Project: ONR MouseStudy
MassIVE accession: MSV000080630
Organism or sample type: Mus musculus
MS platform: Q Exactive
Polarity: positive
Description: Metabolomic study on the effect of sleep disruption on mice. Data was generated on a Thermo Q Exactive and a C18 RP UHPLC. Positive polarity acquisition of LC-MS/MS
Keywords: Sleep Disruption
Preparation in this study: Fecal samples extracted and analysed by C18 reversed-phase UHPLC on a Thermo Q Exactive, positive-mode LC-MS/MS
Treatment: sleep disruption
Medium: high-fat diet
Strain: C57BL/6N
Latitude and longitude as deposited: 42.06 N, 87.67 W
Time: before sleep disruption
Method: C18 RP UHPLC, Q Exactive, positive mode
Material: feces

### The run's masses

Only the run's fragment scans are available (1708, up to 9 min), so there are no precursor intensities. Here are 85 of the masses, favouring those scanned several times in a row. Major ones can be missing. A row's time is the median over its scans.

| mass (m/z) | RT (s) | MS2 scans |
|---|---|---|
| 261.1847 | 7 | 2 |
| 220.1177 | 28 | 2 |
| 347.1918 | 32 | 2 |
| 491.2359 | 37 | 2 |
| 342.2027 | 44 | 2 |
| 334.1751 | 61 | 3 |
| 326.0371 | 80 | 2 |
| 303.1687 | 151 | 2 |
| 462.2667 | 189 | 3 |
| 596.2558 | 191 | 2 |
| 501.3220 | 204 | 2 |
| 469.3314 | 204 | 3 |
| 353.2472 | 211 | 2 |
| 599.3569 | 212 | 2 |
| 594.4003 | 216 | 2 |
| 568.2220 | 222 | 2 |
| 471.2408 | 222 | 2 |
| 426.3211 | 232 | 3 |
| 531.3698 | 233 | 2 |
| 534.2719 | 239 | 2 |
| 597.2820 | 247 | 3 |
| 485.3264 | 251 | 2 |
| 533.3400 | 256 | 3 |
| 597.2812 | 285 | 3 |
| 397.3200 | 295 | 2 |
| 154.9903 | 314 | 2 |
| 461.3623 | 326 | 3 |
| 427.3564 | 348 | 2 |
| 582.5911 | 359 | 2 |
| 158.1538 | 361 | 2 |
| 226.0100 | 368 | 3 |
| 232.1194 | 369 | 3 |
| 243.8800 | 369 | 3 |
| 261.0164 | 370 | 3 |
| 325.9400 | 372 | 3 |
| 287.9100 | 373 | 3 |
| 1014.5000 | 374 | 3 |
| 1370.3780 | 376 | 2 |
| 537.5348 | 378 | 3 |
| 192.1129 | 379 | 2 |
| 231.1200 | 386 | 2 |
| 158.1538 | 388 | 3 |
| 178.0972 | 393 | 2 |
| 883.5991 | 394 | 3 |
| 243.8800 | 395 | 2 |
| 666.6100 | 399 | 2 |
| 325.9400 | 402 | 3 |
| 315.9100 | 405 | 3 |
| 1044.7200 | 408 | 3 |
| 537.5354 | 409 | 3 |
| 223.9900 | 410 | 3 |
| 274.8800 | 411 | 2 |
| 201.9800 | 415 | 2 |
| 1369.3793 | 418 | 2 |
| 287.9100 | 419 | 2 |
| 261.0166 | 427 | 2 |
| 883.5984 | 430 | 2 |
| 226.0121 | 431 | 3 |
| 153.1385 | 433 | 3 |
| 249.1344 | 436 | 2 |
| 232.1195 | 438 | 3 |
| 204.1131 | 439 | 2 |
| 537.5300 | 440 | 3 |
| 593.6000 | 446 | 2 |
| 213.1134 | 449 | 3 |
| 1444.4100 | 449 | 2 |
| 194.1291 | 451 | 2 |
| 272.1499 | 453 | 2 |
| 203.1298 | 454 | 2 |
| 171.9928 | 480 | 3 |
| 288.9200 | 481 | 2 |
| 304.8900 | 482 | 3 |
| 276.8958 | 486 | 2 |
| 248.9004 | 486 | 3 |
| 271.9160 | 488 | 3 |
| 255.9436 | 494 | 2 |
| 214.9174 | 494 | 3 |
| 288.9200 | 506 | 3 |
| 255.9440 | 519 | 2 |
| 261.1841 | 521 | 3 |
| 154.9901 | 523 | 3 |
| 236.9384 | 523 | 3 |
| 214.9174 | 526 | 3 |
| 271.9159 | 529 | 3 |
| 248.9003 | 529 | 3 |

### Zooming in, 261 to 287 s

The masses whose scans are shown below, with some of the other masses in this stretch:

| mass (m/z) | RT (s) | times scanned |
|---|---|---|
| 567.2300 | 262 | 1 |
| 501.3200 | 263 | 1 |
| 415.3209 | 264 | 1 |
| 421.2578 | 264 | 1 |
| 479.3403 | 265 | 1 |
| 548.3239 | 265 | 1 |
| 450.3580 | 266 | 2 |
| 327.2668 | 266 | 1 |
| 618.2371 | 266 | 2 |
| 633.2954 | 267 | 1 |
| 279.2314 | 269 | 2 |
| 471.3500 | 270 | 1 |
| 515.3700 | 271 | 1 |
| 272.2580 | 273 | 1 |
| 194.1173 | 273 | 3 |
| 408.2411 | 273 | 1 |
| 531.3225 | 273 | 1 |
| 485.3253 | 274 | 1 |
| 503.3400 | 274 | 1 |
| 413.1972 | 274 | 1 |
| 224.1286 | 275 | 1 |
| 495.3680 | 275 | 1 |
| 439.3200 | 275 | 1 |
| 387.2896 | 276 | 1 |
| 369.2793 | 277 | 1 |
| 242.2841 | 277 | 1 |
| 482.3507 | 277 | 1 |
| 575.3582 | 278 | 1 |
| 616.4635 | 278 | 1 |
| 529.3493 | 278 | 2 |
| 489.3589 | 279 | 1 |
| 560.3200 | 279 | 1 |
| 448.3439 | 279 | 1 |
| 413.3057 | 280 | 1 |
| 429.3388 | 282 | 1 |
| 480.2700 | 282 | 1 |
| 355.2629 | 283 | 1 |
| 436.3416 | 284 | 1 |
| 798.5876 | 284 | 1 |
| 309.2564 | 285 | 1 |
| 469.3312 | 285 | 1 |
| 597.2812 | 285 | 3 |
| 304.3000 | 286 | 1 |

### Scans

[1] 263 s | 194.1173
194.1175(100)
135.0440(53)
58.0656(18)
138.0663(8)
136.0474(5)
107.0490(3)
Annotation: Likely formula C11H16NO2 ([M]+, ion C11H16NO2+).
Chance of each structure for C11H16NO2 [M]+: 56% (4-carboxyphenyl)methyl-trimethylazanium, C[N+](C)(C)Cc1ccc(C(=O)O)cc1; 6% (3-carboxyphenyl)methyl-trimethylazanium, C[N+](C)(C)Cc1cccc(C(=O)O)c1; 38% other
Fragment ions: 58.0656 C3H8N+ loss of C8H8O2; 107.0490 C7H7O+ loss of C4H9NO; 135.0440 C8H7O2+ loss of C3H9N; 194.1175 C11H16NO2+ (precursor)

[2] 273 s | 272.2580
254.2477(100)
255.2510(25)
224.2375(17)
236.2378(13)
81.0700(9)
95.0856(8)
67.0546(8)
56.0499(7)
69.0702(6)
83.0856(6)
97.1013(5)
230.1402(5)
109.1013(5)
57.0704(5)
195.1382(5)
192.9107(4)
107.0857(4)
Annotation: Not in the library, but it fragments like SPB 17:1;O2 offset by -14.0157 = -CH2. (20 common, 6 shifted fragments) Likely C16H33NO2, observed as [M+H]+. The formula is firmer than the structure.
Fragment ions: 56.0499 C3H6N+; 57.0704 C4H9+; 67.0546 C5H7+; 69.0702 C5H9+; 81.0700 C6H9+; 83.0856 C6H11+ loss of C10H23NO2; 95.0856 C7H11+; 97.1013 C7H13+ loss of C9H21NO2; 107.0857 C8H11+; 109.1013 C8H13+; 224.2375 C15H30N+ loss of CH4O2; 236.2378 C16H30N+ loss of 2 H2O; 254.2477 C16H32NO+ loss of H2O

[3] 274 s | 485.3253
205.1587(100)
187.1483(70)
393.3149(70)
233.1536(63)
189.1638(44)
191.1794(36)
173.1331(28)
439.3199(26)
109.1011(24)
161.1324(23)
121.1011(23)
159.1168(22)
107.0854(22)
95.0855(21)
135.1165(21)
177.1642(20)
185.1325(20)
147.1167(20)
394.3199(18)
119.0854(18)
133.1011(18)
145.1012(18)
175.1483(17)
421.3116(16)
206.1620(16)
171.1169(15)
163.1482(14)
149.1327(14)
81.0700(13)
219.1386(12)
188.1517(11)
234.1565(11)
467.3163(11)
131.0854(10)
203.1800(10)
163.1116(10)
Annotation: Likely formula C30H44O5 ([M+H]+, ion C30H45O5+). Likely class: Prenol lipids.
Fragment ions: 81.0700 C6H9+; 95.0855 C7H11+; 107.0854 C8H11+; 109.1011 C8H13+; 119.0854 C9H11+; 121.1011 C9H13+; 131.0854 C10H11+; 133.1011 C10H13+; 135.1165 C10H15+; 145.1012 C11H13+; 147.1167 C11H15+; 149.1327 C11H17+; 159.1168 C12H15+; 161.1324 C12H17+; 163.1116 C11H15O+; 163.1482 C12H19+; 171.1169 C13H15+; 173.1331 C13H17+; 175.1483 C13H19+; 177.1642 C13H21+; 185.1325 C14H17+; 187.1483 C14H19+; 189.1638 C14H21+; 191.1794 C14H23+; 203.1800 C15H23+; 205.1587 C14H21O+; 219.1386 C14H19O2+; 233.1536 C15H21O2+; 393.3149 C28H41O+ loss of C2H4O4; 421.3116 C29H41O2+ loss of CH2O2 + H2O; 439.3199 C29H43O3+ loss of CH2O2; 467.3163 C30H43O4+ loss of H2O

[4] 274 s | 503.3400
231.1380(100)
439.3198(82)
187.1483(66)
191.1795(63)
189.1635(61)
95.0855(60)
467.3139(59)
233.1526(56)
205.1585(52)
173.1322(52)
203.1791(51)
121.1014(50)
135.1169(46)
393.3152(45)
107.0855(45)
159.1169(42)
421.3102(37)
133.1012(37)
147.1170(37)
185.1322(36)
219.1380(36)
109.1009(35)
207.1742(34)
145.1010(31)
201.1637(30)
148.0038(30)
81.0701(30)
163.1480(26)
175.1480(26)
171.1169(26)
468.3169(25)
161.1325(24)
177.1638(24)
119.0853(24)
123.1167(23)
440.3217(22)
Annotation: Ion formula C30H47O6+; adduct and structure open. Likely class: Prenol lipids.
Fragment ions: 81.0701 C6H9+; 95.0855 C7H11+; 107.0855 C8H11+; 109.1009 C8H13+; 119.0853 C9H11+; 121.1014 C9H13+; 123.1167 C9H15+; 133.1012 C10H13+; 135.1169 C10H15+; 145.1010 C11H13+; 147.1170 C11H15+; 159.1169 C12H15+; 161.1325 C12H17+; 163.1480 C12H19+; 171.1169 C13H15+; 173.1322 C13H17+; 175.1480 C13H19+; 177.1638 C13H21+; 185.1322 C14H17+; 187.1483 C14H19+; 189.1635 C14H21+; 191.1795 C14H23+; 201.1637 C15H21+; 203.1791 C15H23+; 205.1585 C14H21O+; 207.1742 C14H23O+; 219.1380 C14H19O2+; 231.1380 C15H19O2+; 233.1526 C15H21O2+; 393.3152 C28H41O+ loss of C2H6O5; 421.3102 C29H41O2+; 439.3198 C29H43O3+ loss of CH2O2 + H2O; 467.3139 C30H43O4+ loss of 2 H2O

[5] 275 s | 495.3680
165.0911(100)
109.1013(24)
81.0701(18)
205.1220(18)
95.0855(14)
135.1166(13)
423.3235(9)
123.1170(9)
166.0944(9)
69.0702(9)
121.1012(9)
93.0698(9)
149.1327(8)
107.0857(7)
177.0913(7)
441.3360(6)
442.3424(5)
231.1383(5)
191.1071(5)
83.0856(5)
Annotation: Likely formula C29H50O6 ([M+H]+, ion C29H51O6+). Likely class: Prenol lipids.
Fragment ions: 69.0702 C5H9+; 81.0701 C6H9+; 83.0856 C6H11+; 93.0698 C7H9+; 95.0855 C7H11+; 107.0857 C8H11+; 109.1013 C8H13+; 121.1012 C9H13+; 123.1170 C9H15+; 135.1166 C10H15+; 149.1327 C11H17+; 165.0911 C10H13O2+; 177.0913 C11H13O2+; 191.1071 C12H15O2+; 205.1220 C13H17O2+; 231.1383 C15H19O2+; 423.3235 C29H43O2+; 441.3360 C29H45O3+ loss of 3 H2O

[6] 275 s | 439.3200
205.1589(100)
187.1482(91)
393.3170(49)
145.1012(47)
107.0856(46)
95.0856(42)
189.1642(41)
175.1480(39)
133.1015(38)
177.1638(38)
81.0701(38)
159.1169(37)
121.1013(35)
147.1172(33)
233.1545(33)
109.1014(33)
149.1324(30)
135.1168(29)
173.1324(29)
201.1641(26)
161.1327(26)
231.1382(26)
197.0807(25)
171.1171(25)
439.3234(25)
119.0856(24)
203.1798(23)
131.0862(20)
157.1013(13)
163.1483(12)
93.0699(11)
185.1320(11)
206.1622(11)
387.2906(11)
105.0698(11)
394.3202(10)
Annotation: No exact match. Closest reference: 3-Hydroxy-11-ursen-28,13-olide, CC1CCC23CCC4(C)C5(C)CCC6C(C)(C)C(O)CCC6(C)C5C=CC4(OC2=O)C3C1C ([M+H-H2O]+ 437.3414), shifted by +1.9793 (+O -CH2). 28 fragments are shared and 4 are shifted. That gives C29H43O3+. The scaffold is a hypothesis.
Fragment ions: 81.0701 C6H9+; 93.0699 C7H9+; 95.0856 C7H11+; 105.0698 C8H9+; 107.0856 C8H11+; 109.1014 C8H13+; 119.0856 C9H11+; 121.1013 C9H13+; 131.0862 C10H11+; 133.1015 C10H13+; 135.1168 C10H15+; 145.1012 C11H13+; 147.1172 C11H15+; 149.1324 C11H17+; 157.1013 C12H13+; 159.1169 C12H15+; 161.1327 C12H17+; 163.1483 C12H19+; 171.1171 C13H15+; 173.1324 C13H17+; 175.1480 C13H19+; 177.1638 C13H21+; 185.1320 C14H17+; 187.1482 C14H19+; 189.1642 C14H21+; 201.1641 C15H21+; 203.1798 C15H23+; 205.1589 C14H21O+; 231.1382 C15H19O2+; 393.3170 C28H41O+ loss of CH2O2; 439.3234 C29H43O3+ (precursor)

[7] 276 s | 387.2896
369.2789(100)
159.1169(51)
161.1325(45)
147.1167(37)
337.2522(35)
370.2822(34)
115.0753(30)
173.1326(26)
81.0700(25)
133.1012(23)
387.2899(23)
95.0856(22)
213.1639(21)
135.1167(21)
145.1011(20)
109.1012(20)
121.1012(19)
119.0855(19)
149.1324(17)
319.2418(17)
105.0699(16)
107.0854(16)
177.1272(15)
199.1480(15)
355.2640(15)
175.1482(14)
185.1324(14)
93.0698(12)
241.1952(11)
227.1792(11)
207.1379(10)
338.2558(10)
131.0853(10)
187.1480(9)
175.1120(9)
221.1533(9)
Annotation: Ion formula C25H39O3+; adduct and structure open. Likely class: Steroids and steroid derivatives.
Fragment ions: 81.0700 C6H9+; 93.0698 C7H9+; 95.0856 C7H11+; 105.0699 C8H9+; 107.0854 C8H11+; 109.1012 C8H13+; 115.0753 C6H11O2+; 119.0855 C9H11+; 121.1012 C9H13+; 131.0853 C10H11+; 133.1012 C10H13+; 135.1167 C10H15+; 145.1011 C11H13+; 147.1167 C11H15+; 149.1324 C11H17+; 159.1169 C12H15+; 161.1325 C12H17+; 173.1326 C13H17+; 175.1120 C12H15O+; 175.1482 C13H19+; 177.1272 C12H17O+; 185.1324 C14H17+; 187.1480 C14H19+; 199.1480 C15H19+ loss of C10H20O3; 207.1379 C13H19O2+ loss of C12H20O; 213.1639 C16H21+ loss of C9H18O3; 221.1533 C14H21O2+ loss of C11H18O; 227.1792 C17H23+ loss of C8H16O3; 241.1952 C18H25+ loss of C7H14O3; 319.2418 C24H31+; 337.2522 C24H33O+; 355.2640 C24H35O2+ loss of CH4O; 369.2789 C25H37O2+ loss of H2O; 387.2899 C25H39O3+ (precursor)

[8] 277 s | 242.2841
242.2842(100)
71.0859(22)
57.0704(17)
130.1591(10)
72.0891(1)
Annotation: Ion formula C16H36N+; adduct and structure open.
Fragment ions: 57.0704 C4H9+ loss of C12H27N; 71.0859 C5H11+ loss of C11H25N; 130.1591 C8H20N+ loss of C8H16; 242.2842 C16H36N+ (precursor)

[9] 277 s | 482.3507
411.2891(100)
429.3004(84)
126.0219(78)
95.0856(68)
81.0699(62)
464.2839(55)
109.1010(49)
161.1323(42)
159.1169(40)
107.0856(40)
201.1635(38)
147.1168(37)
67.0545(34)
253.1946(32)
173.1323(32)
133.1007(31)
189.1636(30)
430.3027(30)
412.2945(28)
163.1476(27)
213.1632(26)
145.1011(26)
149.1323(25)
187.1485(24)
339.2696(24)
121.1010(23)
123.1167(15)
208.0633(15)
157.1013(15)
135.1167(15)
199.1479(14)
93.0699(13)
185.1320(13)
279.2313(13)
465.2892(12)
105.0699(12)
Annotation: Likely formula C27H44O6 ([M+NH4]+, ion C27H48NO6+). Likely class: Steroids and steroid derivatives.
Chance of each structure for C27H44O6 [M+NH4]+: 14% CC(CC=CC(CO)C(=O)O)C1CCC2C3C(O)CC4CC(O)CCC4(C)C3CC(O)C12C; 86% other
Fragment ions: 67.0545 C5H7+; 81.0699 C6H9+; 93.0699 C7H9+; 95.0856 C7H11+; 105.0699 C8H9+; 107.0856 C8H11+; 109.1010 C8H13+; 121.1010 C9H13+; 123.1167 C9H15+; 133.1007 C10H13+; 135.1167 C10H15+; 145.1011 C11H13+; 147.1168 C11H15+; 149.1323 C11H17+; 157.1013 C12H13+; 159.1169 C12H15+; 161.1323 C12H17+; 163.1476 C12H19+; 173.1323 C13H17+; 185.1320 C14H17+; 187.1485 C14H19+; 189.1636 C14H21+; 199.1479 C15H19+; 201.1635 C15H21+; 213.1632 C16H21+; 253.1946 C19H25+; 279.2313 C18H31O2+; 339.2696 C24H35O+; 411.2891 C27H39O3+; 429.3004 C27H41O4+ loss of 2 H2O + NH3

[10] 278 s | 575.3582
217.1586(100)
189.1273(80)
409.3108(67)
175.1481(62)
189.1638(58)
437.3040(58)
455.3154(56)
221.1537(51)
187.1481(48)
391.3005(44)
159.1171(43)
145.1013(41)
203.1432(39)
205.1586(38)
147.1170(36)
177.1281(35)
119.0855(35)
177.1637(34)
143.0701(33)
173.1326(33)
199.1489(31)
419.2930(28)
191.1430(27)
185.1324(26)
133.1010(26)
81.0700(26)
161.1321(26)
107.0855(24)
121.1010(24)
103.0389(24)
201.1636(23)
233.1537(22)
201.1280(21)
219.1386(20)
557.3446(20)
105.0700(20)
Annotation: Likely formula C33H50O8 ([M+H]+, ion C33H51O8+).
Fragment ions: 81.0700 C6H9+; 103.0389 C4H7O3+; 105.0700 C8H9+; 107.0855 C8H11+; 119.0855 C9H11+; 121.1010 C9H13+; 133.1010 C10H13+; 143.0701 C7H11O3+; 145.1013 C11H13+; 147.1170 C11H15+; 159.1171 C12H15+; 161.1321 C12H17+; 173.1326 C13H17+; 175.1481 C13H19+; 177.1281 C12H17O+; 177.1637 C13H21+; 185.1324 C14H17+; 187.1481 C14H19+; 189.1273 C13H17O+; 189.1638 C14H21+; 191.1430 C13H19O+; 199.1489 C15H19+; 201.1280 C14H17O+; 201.1636 C15H21+; 203.1432 C14H19O+; 205.1586 C14H21O+; 217.1586 C15H21O+; 219.1386 C14H19O2+; 221.1537 C14H21O2+; 233.1537 C15H21O2+; 391.3005 C28H39O+ loss of C5H12O7; 409.3108 C28H41O2+ loss of C5H10O6; 437.3040 C29H41O3+ loss of C4H10O5; 455.3154 C29H43O4+ loss of C4H8O4; 557.3446 C33H49O7+ loss of H2O

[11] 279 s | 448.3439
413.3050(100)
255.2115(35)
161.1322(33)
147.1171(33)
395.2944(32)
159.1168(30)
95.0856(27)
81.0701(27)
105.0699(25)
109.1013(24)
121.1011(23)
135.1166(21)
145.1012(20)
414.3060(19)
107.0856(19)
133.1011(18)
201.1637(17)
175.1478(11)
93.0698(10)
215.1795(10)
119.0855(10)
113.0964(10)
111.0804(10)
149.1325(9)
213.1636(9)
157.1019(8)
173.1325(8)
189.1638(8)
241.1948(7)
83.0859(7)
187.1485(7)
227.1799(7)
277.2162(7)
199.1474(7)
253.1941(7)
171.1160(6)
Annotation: Likely formula C27H42O4 ([M+NH4]+, ion C27H46NO4+). Likely class: Steroids and steroid derivatives.
Fragment ions: 81.0701 C6H9+; 83.0859 C6H11+; 93.0698 C7H9+; 95.0856 C7H11+; 105.0699 C8H9+; 107.0856 C8H11+; 109.1013 C8H13+; 111.0804 C7H11O+; 113.0964 C7H13O+; 119.0855 C9H11+; 121.1011 C9H13+; 133.1011 C10H13+; 135.1166 C10H15+; 145.1012 C11H13+; 147.1171 C11H15+; 149.1325 C11H17+; 157.1019 C12H13+; 159.1168 C12H15+; 161.1322 C12H17+; 171.1160 C13H15+; 173.1325 C13H17+; 175.1478 C13H19+; 187.1485 C14H19+; 189.1638 C14H21+; 199.1474 C15H19+; 201.1637 C15H21+; 213.1636 C16H21+; 215.1795 C16H23+; 227.1799 C17H23+; 241.1948 C18H25+; 255.2115 C19H27+ loss of C8H19NO4; 277.2162 C18H29O2+ loss of C9H17NO2; 395.2944 C27H39O2+ loss of 2 H2O + NH3; 413.3050 C27H41O3+ loss of H2O + NH3

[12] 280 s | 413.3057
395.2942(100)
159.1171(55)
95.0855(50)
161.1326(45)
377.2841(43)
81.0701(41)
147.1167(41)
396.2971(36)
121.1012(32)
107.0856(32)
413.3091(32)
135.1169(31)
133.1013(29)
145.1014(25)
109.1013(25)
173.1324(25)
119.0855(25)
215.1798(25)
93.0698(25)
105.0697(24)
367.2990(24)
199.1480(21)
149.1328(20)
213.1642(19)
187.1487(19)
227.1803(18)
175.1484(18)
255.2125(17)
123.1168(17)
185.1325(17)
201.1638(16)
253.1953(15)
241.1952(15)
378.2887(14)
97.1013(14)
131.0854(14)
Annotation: Comes out with scan 11, and together they fit one molecule, C27H42O4, as [M+NH4]+ there and [M+H-H2O]+ here. The ion is then C27H41O3+.
Fragment ions: 95.0855 C7H11+; 105.0697 C8H9+; 107.0856 C8H11+; 109.1013 C8H13+; 119.0855 C9H11+; 121.1012 C9H13+; 123.1168 C9H15+; 131.0854 C10H11+; 133.1013 C10H13+; 135.1169 C10H15+; 145.1014 C11H13+; 147.1167 C11H15+; 149.1328 C11H17+; 159.1171 C12H15+; 161.1326 C12H17+; 173.1324 C13H17+; 175.1484 C13H19+; 185.1325 C14H17+; 187.1487 C14H19+; 199.1480 C15H19+; 201.1638 C15H21+; 213.1642 C16H21+; 215.1798 C16H23+ loss of C11H18O3; 227.1803 C17H23+ loss of C10H18O3; 241.1952 C18H25+ loss of C9H16O3; 253.1953 C19H25+ loss of C8H16O3; 255.2125 C19H27+ loss of C8H14O3; 377.2841 C27H37O+ loss of 2 H2O; 395.2942 C27H39O2+ loss of H2O; 413.3091 C27H41O3+ (precursor)

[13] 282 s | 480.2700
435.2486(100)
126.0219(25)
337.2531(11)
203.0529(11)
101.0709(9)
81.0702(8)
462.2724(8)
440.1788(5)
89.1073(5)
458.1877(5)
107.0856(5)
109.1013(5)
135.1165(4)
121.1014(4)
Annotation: Precursor loses CH3NO to 435.2486. Fragments with one fitting formula: 101.0709 C4H9N2O+, 81.0702 C6H9+.

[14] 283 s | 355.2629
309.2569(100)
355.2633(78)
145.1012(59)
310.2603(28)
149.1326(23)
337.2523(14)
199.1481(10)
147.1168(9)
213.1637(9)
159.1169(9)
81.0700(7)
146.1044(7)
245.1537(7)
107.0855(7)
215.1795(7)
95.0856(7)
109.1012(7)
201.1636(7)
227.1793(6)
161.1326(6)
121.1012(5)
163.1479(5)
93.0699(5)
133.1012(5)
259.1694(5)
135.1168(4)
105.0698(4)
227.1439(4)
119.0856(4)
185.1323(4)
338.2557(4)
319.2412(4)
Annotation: Ion formula C24H35O2+; adduct and structure open. Likely class: Steroids and steroid derivatives.
Fragment ions: 81.0700 C6H9+; 93.0699 C7H9+; 95.0856 C7H11+; 105.0698 C8H9+; 107.0855 C8H11+; 109.1012 C8H13+; 119.0856 C9H11+; 121.1012 C9H13+; 133.1012 C10H13+; 135.1168 C10H15+; 145.1012 C11H13+; 147.1168 C11H15+; 149.1326 C11H17+; 159.1169 C12H15+ loss of C12H20O2; 161.1326 C12H17+ loss of C12H18O2; 163.1479 C12H19+ loss of C12H16O2; 185.1323 C14H17+ loss of C10H18O2; 199.1481 C15H19+ loss of C9H16O2; 201.1636 C15H21+ loss of C9H14O2; 213.1637 C16H21+ loss of C8H14O2; 215.1795 C16H23+ loss of C8H12O2; 227.1439 C16H19O+ loss of C8H16O; 227.1793 C17H23+ loss of C7H12O2; 245.1537 C16H21O2+ loss of C8H14; 259.1694 C17H23O2+ loss of C7H12; 309.2569 C23H33+ loss of CH2O2; 319.2412 C24H31+ loss of 2 H2O; 337.2523 C24H33O+ loss of H2O; 355.2633 C24H35O2+ (precursor)

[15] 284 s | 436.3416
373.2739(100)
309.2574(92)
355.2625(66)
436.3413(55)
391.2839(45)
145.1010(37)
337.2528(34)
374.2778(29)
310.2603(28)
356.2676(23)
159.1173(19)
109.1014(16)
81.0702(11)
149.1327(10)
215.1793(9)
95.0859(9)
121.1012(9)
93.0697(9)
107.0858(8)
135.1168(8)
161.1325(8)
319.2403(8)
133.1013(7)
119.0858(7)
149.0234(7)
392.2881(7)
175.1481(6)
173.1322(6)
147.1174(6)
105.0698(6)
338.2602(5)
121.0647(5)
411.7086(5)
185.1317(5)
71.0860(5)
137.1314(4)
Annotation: Likely formula C26H42O4 ([M+NH4]+, ion C26H46NO4+). Likely class: Steroids and steroid derivatives.
Chance of each structure for C26H42O4 [M+NH4]+: 13% CCOC(=O)CCC(C)C1CCC2C3CCC4CC(O)CCC4(C)C3CC(=O)C12C (in silico); 6% COC(=O)CCC(C)C1CCC2C3CCC4CC(OC)CCC4(C)C3CC(=O)C12C; 81% other
Fragment ions: 71.0860 C5H11+; 81.0702 C6H9+; 93.0697 C7H9+; 95.0859 C7H11+; 105.0698 C8H9+; 107.0858 C8H11+; 109.1014 C8H13+; 119.0858 C9H11+; 121.0647 C8H9O+; 121.1012 C9H13+; 133.1013 C10H13+; 135.1168 C10H15+; 137.1314 C10H17+; 145.1010 C11H13+; 147.1174 C11H15+; 149.0234 C8H5O3+; 149.1327 C11H17+; 159.1173 C12H15+; 161.1325 C12H17+; 173.1322 C13H17+; 175.1481 C13H19+; 185.1317 C14H17+; 215.1793 C16H23+; 309.2574 C23H33+; 319.2403 C24H31+; 337.2528 C24H33O+; 355.2625 C24H35O2+; 373.2739 C24H37O3+; 391.2839 C24H39O4+ loss of C2H7N; 436.3413 C26H46NO4+ (precursor)

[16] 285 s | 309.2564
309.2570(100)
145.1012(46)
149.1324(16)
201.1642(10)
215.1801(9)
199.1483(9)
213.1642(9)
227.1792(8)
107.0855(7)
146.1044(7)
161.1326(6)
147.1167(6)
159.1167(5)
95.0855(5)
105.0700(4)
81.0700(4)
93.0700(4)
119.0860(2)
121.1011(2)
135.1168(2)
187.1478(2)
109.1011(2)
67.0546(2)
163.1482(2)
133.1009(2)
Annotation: Ion formula C23H33+; adduct and structure open. Possibly formed in the source.
Fragment ions: 67.0546 C5H7+; 81.0700 C6H9+; 93.0700 C7H9+; 95.0855 C7H11+; 105.0700 C8H9+; 107.0855 C8H11+; 109.1011 C8H13+; 119.0860 C9H11+ loss of C14H22; 121.1011 C9H13+ loss of C14H20; 133.1009 C10H13+ loss of C13H20; 135.1168 C10H15+ loss of C13H18; 145.1012 C11H13+ loss of C12H20; 147.1167 C11H15+ loss of C12H18; 149.1324 C11H17+ loss of C12H16; 159.1167 C12H15+ loss of C11H18; 161.1326 C12H17+ loss of C11H16; 163.1482 C12H19+ loss of C11H14; 187.1478 C14H19+ loss of C9H14; 199.1483 C15H19+ loss of C8H14; 201.1642 C15H21+ loss of C8H12; 213.1642 C16H21+ loss of C7H12; 215.1801 C16H23+ loss of C7H10; 227.1792 C17H23+ loss of C6H10; 309.2570 C23H33+ (precursor)

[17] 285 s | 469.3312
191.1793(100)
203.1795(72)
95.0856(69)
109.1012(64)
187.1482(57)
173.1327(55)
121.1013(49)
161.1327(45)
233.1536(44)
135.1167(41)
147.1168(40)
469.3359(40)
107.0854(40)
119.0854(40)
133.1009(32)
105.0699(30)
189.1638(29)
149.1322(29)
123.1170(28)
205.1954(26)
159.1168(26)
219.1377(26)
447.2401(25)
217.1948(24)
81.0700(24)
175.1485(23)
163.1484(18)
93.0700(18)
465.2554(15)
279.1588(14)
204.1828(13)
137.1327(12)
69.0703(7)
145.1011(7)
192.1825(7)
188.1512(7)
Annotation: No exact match. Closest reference: 3-O-acetyl-11-hydroxy-beta-boswellic acid, CC(=O)OC1CCC2(C)C(CCC3(C)C2C(O)C=C2C4C(C)C(C)CCC4(C)CCC23C)C1(C)C(=O)O ([M+H-H2O]+ 497.3625), shifted by -28.0313 (-C2H4). (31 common, 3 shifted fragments) Ion formula C30H45O4+. The scaffold is a hypothesis.
Fragment ions: 69.0703 C5H9+; 81.0700 C6H9+; 93.0700 C7H9+; 95.0856 C7H11+; 105.0699 C8H9+; 107.0854 C8H11+; 109.1012 C8H13+; 119.0854 C9H11+; 121.1013 C9H13+; 123.1170 C9H15+; 133.1009 C10H13+; 135.1167 C10H15+; 137.1327 C10H17+; 145.1011 C11H13+; 147.1168 C11H15+; 149.1322 C11H17+; 159.1168 C12H15+; 161.1327 C12H17+; 163.1484 C12H19+; 173.1327 C13H17+; 175.1485 C13H19+; 187.1482 C14H19+; 189.1638 C14H21+; 191.1793 C14H23+; 203.1795 C15H23+; 205.1954 C15H25+; 217.1948 C16H25+; 219.1377 C14H19O2+; 233.1536 C15H21O2+; 469.3359 C30H45O4+ (precursor)

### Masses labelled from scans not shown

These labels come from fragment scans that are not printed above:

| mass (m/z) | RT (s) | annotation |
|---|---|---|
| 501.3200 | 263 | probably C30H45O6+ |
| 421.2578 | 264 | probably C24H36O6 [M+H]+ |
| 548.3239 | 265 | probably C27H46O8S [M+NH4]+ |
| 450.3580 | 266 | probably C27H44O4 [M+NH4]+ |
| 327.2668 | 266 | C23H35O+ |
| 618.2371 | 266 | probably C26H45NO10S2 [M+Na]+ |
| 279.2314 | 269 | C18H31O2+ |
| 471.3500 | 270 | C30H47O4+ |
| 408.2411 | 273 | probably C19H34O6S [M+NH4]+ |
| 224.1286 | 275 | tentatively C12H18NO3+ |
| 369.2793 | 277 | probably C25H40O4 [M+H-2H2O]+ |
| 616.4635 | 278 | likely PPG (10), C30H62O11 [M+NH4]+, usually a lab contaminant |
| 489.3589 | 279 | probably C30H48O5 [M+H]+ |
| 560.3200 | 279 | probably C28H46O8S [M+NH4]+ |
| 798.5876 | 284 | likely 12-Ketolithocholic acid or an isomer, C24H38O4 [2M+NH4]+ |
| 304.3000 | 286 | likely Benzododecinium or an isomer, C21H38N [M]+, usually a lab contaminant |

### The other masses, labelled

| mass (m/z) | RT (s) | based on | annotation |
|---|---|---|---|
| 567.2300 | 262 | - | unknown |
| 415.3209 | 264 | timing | probably [M+H-H2O]+ of the molecule that gives 450.3580 (C27H44O4) |
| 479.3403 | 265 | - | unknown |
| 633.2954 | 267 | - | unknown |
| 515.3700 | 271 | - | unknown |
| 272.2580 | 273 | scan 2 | probably C16H33NO2 [M+H]+ |
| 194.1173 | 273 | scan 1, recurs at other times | probably C11H16NO2 [M]+ (perhaps background, or a peak's tail) |
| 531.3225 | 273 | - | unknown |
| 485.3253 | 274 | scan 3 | probably C30H44O5 [M+H]+ |
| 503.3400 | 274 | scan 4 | C30H47O6+ |
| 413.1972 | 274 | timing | probably [M+Na]+ of the molecule that gives 408.2411 (C19H34O6S) |
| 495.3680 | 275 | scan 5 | probably C29H50O6 [M+H]+ |
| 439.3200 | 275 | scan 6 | C29H43O3+ |
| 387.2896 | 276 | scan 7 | C25H39O3+ |
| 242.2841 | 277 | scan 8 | C16H36N+ |
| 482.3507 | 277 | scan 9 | probably C27H44O6 [M+NH4]+ |
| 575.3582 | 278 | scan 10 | probably C33H50O8 [M+H]+ |
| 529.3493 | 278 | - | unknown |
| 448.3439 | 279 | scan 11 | probably C27H42O4 [M+NH4]+ |
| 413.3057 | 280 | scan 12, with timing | probably [M+H-H2O]+ of the molecule that gives 448.3439 (C27H42O4) |
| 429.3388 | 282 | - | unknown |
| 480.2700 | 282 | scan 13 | unknown |
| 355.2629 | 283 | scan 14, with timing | probably [M+H-2H2O]+ of the molecule that gives 798.5876 (likely 12-Ketolithocholic acid or an isomer) |
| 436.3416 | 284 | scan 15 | probably C26H42O4 [M+NH4]+ |
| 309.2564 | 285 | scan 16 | probably C23H33+ |
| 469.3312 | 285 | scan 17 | C30H45O4+ |
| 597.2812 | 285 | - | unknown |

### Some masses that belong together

- At 266 s, 2 masses probably come from one molecule, C27H44O4: 450.3580 [M+NH4]+ and 415.3209 [M+H-H2O]+.
- At 273 s, 2 masses probably come from one molecule, C19H34O6S: 408.2411 [M+NH4]+ and 413.1972 [M+Na]+.
- At 279 s, 2 masses probably come from one molecule, C27H42O4: 448.3439 [M+NH4]+ and 413.3057 [M+H-H2O]+.
- At 284 s, 2 masses probably come from one molecule, likely 12-Ketolithocholic acid or an isomer (C24H38O4): 798.5876 [2M+NH4]+ and 355.2629 [M+H-2H2O]+.